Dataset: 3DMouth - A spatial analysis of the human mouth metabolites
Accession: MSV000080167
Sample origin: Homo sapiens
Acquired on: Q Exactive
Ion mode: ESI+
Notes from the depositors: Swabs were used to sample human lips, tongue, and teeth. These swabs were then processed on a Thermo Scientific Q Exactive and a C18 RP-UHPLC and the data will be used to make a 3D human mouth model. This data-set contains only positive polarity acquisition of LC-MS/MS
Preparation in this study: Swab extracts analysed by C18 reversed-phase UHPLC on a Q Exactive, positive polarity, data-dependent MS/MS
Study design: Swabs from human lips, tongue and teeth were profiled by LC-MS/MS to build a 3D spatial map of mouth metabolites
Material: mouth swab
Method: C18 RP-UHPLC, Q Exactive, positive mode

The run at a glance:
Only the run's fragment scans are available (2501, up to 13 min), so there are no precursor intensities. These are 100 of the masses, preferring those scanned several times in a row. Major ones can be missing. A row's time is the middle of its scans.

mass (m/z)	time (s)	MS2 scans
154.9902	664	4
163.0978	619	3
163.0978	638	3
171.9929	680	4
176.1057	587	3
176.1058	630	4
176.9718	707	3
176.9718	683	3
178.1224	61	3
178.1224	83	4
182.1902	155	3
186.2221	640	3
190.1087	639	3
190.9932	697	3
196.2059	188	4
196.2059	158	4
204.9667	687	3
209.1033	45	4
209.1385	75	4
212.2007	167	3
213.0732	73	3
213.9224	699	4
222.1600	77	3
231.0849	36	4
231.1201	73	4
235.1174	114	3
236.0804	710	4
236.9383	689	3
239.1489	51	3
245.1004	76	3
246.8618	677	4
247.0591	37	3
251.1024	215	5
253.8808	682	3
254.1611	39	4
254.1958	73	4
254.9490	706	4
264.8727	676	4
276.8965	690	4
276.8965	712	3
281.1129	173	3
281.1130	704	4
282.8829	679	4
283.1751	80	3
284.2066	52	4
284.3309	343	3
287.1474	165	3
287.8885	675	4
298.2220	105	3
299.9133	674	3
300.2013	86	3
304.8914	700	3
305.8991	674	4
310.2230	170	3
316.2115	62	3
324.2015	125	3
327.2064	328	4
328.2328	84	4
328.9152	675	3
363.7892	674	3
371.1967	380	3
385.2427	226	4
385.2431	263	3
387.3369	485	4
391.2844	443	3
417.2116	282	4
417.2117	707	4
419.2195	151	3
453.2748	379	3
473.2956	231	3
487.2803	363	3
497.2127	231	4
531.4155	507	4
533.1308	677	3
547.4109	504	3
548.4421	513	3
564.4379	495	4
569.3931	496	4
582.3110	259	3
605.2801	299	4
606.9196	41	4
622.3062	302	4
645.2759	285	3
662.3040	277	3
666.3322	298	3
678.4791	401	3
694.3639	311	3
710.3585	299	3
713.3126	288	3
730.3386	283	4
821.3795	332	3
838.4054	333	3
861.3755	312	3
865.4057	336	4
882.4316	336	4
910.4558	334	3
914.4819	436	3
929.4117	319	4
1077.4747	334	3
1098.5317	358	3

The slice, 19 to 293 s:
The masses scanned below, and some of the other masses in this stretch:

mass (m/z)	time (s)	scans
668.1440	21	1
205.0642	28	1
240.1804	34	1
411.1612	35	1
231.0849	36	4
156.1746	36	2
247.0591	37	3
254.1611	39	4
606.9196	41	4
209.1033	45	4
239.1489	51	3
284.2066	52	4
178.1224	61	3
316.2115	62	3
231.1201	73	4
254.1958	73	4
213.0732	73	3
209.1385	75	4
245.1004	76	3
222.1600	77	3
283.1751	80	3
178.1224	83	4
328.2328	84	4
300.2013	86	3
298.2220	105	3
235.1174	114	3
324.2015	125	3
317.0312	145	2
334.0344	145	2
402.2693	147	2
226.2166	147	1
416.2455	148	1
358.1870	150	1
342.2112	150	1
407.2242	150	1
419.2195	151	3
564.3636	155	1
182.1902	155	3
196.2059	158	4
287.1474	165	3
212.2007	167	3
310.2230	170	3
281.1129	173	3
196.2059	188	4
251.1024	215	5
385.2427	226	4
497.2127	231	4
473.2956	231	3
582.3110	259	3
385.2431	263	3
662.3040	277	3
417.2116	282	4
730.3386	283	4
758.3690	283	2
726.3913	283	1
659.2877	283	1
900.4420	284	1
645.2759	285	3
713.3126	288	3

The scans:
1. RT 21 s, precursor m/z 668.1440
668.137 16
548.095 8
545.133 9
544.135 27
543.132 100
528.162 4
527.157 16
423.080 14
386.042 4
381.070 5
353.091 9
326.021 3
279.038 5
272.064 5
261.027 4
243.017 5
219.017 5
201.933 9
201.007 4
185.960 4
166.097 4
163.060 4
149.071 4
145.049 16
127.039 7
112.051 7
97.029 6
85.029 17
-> Small ions: 112.051 C4H6N3O+, 97.029 C5H5O2+, 85.029 C4H5O2+.

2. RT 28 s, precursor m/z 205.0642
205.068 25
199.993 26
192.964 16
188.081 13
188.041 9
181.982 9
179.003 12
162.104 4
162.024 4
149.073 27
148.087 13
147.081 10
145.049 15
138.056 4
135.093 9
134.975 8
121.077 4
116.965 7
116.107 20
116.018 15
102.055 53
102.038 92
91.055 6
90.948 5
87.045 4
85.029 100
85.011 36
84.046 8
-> Ion C7H13N2O3S+, likely [M+H]+ of C7H12N2O3S; structure open. This scan alone may not settle the call. Confidence 0.76.
Fragment ions:
- 85.011 C4H5S+
- 85.029 C4H5O2+
- 91.055 C7H7+
- 102.038 C4H8NS+
- 102.055 C4H8NO2+
- 116.965 C3HO3S+ (C4H12N2 lost)

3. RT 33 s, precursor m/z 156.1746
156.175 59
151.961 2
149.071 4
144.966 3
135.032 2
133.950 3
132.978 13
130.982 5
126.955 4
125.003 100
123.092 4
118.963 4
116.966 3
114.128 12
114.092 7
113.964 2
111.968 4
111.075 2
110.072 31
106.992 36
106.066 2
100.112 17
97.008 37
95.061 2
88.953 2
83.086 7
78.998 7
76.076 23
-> Ion formula C10H22N+; adduct and structure open. Some main peaks are unassigned, so the spectrum may be mixed.

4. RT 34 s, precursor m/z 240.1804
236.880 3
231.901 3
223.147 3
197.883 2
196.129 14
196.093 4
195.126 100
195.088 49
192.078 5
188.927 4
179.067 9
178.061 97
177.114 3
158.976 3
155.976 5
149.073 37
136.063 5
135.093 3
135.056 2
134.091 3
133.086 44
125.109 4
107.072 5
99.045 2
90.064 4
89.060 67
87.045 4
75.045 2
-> Best ion formula, uncertain: C10H26NO5+. Some main peaks are unassigned, so the spectrum may be mixed.

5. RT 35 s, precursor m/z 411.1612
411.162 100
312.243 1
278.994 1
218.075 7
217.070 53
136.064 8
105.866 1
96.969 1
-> [M+Na]+ of C18H28O9; best candidate, uncertain: 1,4,7,14,17-pentaoxacyclotricosane-8,13,18,23-tetrone, O=C1CCCCC(=O)OCCOC(=O)CCCCC(=O)OCCOCCO1. Another ion of the same compound would help confirm this. Confidence 0.58.
Fragment ions:
- 217.070 C7H14NaO6+
- 411.162 precursor

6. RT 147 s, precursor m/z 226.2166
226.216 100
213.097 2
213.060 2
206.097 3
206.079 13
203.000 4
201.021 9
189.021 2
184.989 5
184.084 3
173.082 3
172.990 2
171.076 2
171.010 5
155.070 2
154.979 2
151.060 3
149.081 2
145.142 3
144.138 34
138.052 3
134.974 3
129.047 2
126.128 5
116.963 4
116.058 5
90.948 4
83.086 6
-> Ion C14H28NO+, likely [M+H]+ of C14H27NO; structure open.

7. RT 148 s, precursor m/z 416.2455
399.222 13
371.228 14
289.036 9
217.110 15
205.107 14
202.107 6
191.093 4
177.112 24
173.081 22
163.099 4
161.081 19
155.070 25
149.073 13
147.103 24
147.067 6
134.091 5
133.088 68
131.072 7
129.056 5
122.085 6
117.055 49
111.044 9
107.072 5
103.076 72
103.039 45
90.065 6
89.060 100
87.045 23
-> Tentatively COC(=O)COCCOCCOCCOCCOCCOCCOCCO or a related isomer (C17H34O10, [M+NH4]+). Confidence 0.50.
Fragment ions:
- 87.045 C4H7O2+
- 89.060 C4H9O2+
- 103.039 C4H7O3+
- 103.076 C5H11O2+
- 111.044 C6H7O2+
- 117.055 C5H9O3+
- 161.081 C7H13O4+
- 177.112 C8H17O4+
- 202.107 C9H16NO4+
- 205.107 C9H17O5+
- 217.110 C13H15NO2+•
- 371.228 C16H35O9+ (CH3NO lost)
- 399.222 C17H35O10+ (NH3 lost)

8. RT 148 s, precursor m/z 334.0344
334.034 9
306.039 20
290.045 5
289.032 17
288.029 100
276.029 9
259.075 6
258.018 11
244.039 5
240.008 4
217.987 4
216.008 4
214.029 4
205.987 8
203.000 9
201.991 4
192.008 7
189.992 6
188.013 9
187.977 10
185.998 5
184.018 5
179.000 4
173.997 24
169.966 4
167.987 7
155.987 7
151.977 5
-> Probably not a sample metabolite as such: iron adduct ion, FeC11H18O8+. Confidence 0.80.

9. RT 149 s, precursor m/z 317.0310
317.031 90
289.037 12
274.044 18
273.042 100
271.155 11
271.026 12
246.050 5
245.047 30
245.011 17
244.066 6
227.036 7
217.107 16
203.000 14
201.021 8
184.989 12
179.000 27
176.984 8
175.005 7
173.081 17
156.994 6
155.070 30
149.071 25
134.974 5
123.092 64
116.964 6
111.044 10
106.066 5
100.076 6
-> Neutral losses: CO to 289.037, CO2 to 273.042, CH2O2 to 271.026, C5H8O4 to 184.989. Small ions: 100.076 C5H10NO+.

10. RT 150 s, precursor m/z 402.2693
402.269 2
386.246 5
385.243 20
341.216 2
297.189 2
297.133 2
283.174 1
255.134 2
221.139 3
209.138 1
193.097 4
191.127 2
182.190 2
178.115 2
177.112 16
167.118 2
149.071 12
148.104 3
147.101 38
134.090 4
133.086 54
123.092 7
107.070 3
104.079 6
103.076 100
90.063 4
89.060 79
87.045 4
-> Likely COCCOCCOCCOCCOCCOCCOCCOCCO (C17H36O9, [M+NH4]+). Confidence 0.77.
Fragment ions:
- 89.060 C4H9O2+
- 103.076 C5H11O2+ (*CCOCCOC)
- 147.101 C7H15O3+ (*CCOCCOCCOC)
- 177.112 C8H17O4+
- 385.243 C17H37O9+ (NH3 lost)
- 402.269 precursor
Candidates for C17H36O9 [M+NH4]+, with the chance of each:
- COCCOCCOCCOCCOCCOCCOCCOCCO, p=77%
- not listed, p=23%

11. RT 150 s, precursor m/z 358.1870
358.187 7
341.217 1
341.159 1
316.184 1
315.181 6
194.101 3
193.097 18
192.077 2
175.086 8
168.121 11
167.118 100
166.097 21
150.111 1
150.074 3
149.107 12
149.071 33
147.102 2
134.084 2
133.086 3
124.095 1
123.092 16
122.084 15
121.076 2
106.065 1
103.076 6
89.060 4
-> Ion C18H24N5O3+, likely [M+H]+ of C18H23N5O3; structure open. Confidence 0.86.
Fragment ions:
- 103.076 C5H11O2+
- 122.084 C7H10N2+•
- 123.092 C7H11N2+
- 149.071 C8H9N2O+
- 149.107 C9H13N2+
- 166.097 C8H12N3O+
- 167.118 C9H15N2O+
- 175.086 C10H11N2O+
- 193.097 C10H13N2O2+
- 315.181 C17H23N4O2+ (HNCO lost)
- 358.187 precursor

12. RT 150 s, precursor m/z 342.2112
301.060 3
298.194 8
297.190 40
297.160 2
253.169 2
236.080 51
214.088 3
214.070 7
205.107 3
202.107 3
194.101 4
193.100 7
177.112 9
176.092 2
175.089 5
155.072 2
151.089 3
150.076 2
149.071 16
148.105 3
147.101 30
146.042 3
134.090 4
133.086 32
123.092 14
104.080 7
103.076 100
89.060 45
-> Tentatively COCCOCCOCCOCCOCCOCCOC=O or a related isomer (C14H28O8, [M+NH4]+). Confidence 0.51.
Fragment ions:
- 89.060 C4H9O2+
- 103.076 C5H11O2+
- 147.101 C7H15O3+
- 177.112 C8H17O4+
- 297.190 C13H29O7+ (CH3NO lost)
Candidates for C14H28O8 [M+NH4]+, with the chance of each:
- COCCOCCOCCOCCOCCOCCOC=O, p=33%
- not listed, p=67%

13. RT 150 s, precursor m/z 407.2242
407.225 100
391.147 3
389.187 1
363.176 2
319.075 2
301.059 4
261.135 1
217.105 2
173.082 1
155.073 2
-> Elutes with scan 10, and together they fit one molecule, C17H36O9, as [M+NH4]+ there and [M+Na]+ here. So this ion is probably C17H36NaO9+.

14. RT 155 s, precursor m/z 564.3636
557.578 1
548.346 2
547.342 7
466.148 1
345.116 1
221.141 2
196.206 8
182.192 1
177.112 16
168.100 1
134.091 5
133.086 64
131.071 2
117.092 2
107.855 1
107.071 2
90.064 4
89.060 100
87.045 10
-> Small ions: 89.060 C4H9O2+, 87.045 C4H7O2+. Ranked ion formulas (unconfirmed): C30H50N3O7+, score 0.18; C28H55NO8P+, score 0.12.

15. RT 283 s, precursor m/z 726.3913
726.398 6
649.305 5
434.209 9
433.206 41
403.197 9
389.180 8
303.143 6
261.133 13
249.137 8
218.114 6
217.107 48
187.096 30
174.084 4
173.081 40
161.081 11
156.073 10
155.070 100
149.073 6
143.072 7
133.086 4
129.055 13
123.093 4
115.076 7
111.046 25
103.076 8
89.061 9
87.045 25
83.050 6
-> Small ions: 103.076 C5H11O2+, 87.045 C4H7O2+, 83.050 C5H7O+.

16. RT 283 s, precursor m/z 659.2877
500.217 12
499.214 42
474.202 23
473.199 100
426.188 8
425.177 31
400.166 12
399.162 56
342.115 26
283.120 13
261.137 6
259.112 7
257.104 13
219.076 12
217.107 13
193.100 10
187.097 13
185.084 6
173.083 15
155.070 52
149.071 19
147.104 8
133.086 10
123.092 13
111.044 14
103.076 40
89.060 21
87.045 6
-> Best ion formula, uncertain: C29H48NaO15+. Confidence 0.51.
Fragment ions:
- 89.060 C4H9O2+
- 103.076 C5H11O2+
- 111.044 C6H7O2+
- 187.097 C9H15O4+
- 217.107 C10H17O5+
- 257.104 C12H17O6+
- 259.112 C19H15O+
- 283.120 C14H19O6+
- 399.162 C17H28NaO9+
- 425.177 C19H30NaO9+
- 473.199 C20H34NaO11+
- 499.214 C22H36NaO11+

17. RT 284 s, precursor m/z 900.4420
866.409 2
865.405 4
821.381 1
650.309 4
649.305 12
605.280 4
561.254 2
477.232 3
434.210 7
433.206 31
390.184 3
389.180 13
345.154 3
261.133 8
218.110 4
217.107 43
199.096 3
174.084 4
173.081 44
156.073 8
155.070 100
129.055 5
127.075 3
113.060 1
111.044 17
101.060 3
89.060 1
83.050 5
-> Ion C40H70NO21+, likely [M+NH4]+ of C40H66O21; structure open. Confidence 0.85.
Fragment ions:
- 83.050 C5H7O+
- 111.044 C6H7O2+
- 129.055 C6H9O3+
- 217.107 C10H17O5+
- 261.133 C12H21O6+
- 389.180 C18H29O9+
- 433.206 C20H33O10+
- 605.280 C28H45O14+
- 649.305 C30H49O15+
- 865.405 C40H65O20+ (H2O + NH3 lost)

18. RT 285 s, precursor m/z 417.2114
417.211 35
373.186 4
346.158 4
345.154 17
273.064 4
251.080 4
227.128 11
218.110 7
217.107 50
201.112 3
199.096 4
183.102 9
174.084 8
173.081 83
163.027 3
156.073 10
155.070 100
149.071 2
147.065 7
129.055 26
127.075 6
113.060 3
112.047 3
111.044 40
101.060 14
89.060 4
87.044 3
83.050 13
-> Ion C20H33O9+, likely [M+H]+ of C20H32O9; structure open. Confidence 0.73.
Fragment ions:
- 83.050 C5H7O+
- 101.060 C5H9O2+
- 111.044 C6H7O2+
- 127.075 C7H11O2+
- 129.055 C6H9O3+
- 147.065 C6H11O4+
- 183.102 C10H15O3+
- 199.096 C10H15O4+
- 217.107 C10H17O5+
- 227.128 C12H19O4+
- 345.154 C16H25O8+ (C4H8O lost)
- 417.211 precursor
Candidates for C20H32O9 [M+H]+, with the chance of each:
- O=C1CCCCC(=O)OCCOCCOC(=O)CCCCC(=O)OCCCCO1 (in silico), p=12%
- CC1CCOC(=O)CCCCC(=O)OCCOCCOC(=O)CCCCC(=O)O1 (in silico), p=3%
- not listed, p=85%

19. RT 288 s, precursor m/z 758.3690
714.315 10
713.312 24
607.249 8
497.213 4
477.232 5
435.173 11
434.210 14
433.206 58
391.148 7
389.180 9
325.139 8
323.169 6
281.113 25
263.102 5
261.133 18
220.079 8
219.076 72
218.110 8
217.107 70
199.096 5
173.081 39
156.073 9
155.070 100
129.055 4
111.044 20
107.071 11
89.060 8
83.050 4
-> Neutral losses: C2H7N to 713.312. Small ions: 107.071 C4H11O3+, 89.060 C4H9O2+.

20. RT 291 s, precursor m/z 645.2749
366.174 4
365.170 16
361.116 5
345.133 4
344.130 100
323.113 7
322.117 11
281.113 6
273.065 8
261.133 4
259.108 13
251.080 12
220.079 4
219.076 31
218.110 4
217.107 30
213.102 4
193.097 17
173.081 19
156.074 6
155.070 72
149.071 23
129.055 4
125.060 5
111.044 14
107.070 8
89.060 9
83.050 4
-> Small ions: 107.070 C4H11O3+, 89.060 C4H9O2+.

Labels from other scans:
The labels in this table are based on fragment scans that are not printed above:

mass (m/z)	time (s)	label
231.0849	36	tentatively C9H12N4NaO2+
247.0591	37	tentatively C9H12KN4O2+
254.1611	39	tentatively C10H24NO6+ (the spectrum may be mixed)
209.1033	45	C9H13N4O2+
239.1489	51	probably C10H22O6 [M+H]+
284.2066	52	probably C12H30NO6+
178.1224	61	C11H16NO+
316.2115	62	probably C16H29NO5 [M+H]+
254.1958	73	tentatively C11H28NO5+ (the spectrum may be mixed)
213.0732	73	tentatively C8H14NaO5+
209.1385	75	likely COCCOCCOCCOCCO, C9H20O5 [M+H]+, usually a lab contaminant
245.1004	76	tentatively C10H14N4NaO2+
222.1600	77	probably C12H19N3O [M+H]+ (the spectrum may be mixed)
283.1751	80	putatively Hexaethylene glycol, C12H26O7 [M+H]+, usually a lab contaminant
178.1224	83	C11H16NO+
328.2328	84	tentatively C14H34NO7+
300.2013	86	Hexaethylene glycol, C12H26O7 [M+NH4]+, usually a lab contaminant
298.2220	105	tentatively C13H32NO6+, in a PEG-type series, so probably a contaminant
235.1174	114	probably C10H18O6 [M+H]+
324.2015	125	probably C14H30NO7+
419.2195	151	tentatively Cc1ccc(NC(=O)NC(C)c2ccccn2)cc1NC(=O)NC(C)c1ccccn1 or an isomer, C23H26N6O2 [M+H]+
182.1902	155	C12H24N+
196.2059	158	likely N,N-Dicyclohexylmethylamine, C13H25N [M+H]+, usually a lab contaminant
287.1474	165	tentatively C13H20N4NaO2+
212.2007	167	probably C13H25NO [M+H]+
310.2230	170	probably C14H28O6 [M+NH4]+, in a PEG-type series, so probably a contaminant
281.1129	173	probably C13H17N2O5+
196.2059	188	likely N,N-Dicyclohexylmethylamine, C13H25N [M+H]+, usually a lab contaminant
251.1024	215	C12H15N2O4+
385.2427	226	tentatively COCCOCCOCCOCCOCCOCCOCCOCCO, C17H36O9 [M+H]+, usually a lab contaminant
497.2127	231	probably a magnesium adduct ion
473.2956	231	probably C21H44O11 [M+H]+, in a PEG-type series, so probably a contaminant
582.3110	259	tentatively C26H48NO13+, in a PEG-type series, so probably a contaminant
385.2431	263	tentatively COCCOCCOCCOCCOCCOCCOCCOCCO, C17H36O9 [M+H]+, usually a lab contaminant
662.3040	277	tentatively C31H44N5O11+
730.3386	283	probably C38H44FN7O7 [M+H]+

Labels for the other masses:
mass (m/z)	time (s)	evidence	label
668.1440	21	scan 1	unlabelled
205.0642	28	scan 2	probably C7H12N2O3S [M+H]+
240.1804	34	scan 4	tentatively C10H26NO5+ (the spectrum may be mixed)
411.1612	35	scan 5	tentatively 1,4,7,14,17-pentaoxacyclotricosane-8,13,18,23-tetrone, C18H28O9 [M+Na]+, usually a lab contaminant
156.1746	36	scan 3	probably C10H22N+ (the spectrum may be mixed)
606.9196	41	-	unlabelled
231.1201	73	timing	probably [M+Na]+ of the molecule that gives 209.1385 (likely COCCOCCOCCOCCO), usually a lab contaminant
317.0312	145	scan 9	unlabelled
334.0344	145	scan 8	probably an iron adduct ion
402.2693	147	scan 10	likely COCCOCCOCCOCCOCCOCCOCCOCCO, C17H36O9 [M+NH4]+, usually a lab contaminant
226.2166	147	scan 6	probably C14H27NO [M+H]+
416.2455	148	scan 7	tentatively COC(=O)COCCOCCOCCOCCOCCOCCOCCO or an isomer, C17H34O10 [M+NH4]+, usually a lab contaminant
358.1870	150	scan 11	probably C18H23N5O3 [M+H]+
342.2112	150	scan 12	tentatively COCCOCCOCCOCCOCCOCCOC=O or an isomer, C14H28O8 [M+NH4]+, usually a lab contaminant
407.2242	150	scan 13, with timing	probably [M+Na]+ of the molecule that gives 402.2693 (likely COCCOCCOCCOCCOCCOCCOCCOCCO), usually a lab contaminant
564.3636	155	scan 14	unlabelled
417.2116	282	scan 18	probably C20H32O9 [M+H]+
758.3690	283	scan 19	unlabelled
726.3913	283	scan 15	unlabelled
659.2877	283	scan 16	tentatively C29H48NaO15+
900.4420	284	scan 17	probably C40H66O21 [M+NH4]+
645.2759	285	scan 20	unlabelled
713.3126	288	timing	probably [M+H-NH3]+ of the molecule that gives 730.3386 (C38H44FN7O7)

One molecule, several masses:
- At 75 s, 2 masses probably come from one molecule, likely COCCOCCOCCOCCO (C9H20O5), usually a lab contaminant: 209.1385 [M+H]+ and 231.1201 [M+Na]+.
- At 147 s, 2 masses probably come from one molecule, likely COCCOCCOCCOCCOCCOCCOCCOCCO (C17H36O9), usually a lab contaminant: 402.2693 [M+NH4]+ and 407.2242 [M+Na]+.
- At 283 s, 2 masses probably come from one molecule, C38H44FN7O7: 730.3386 [M+H]+ and 713.3126 [M+H-NH3]+.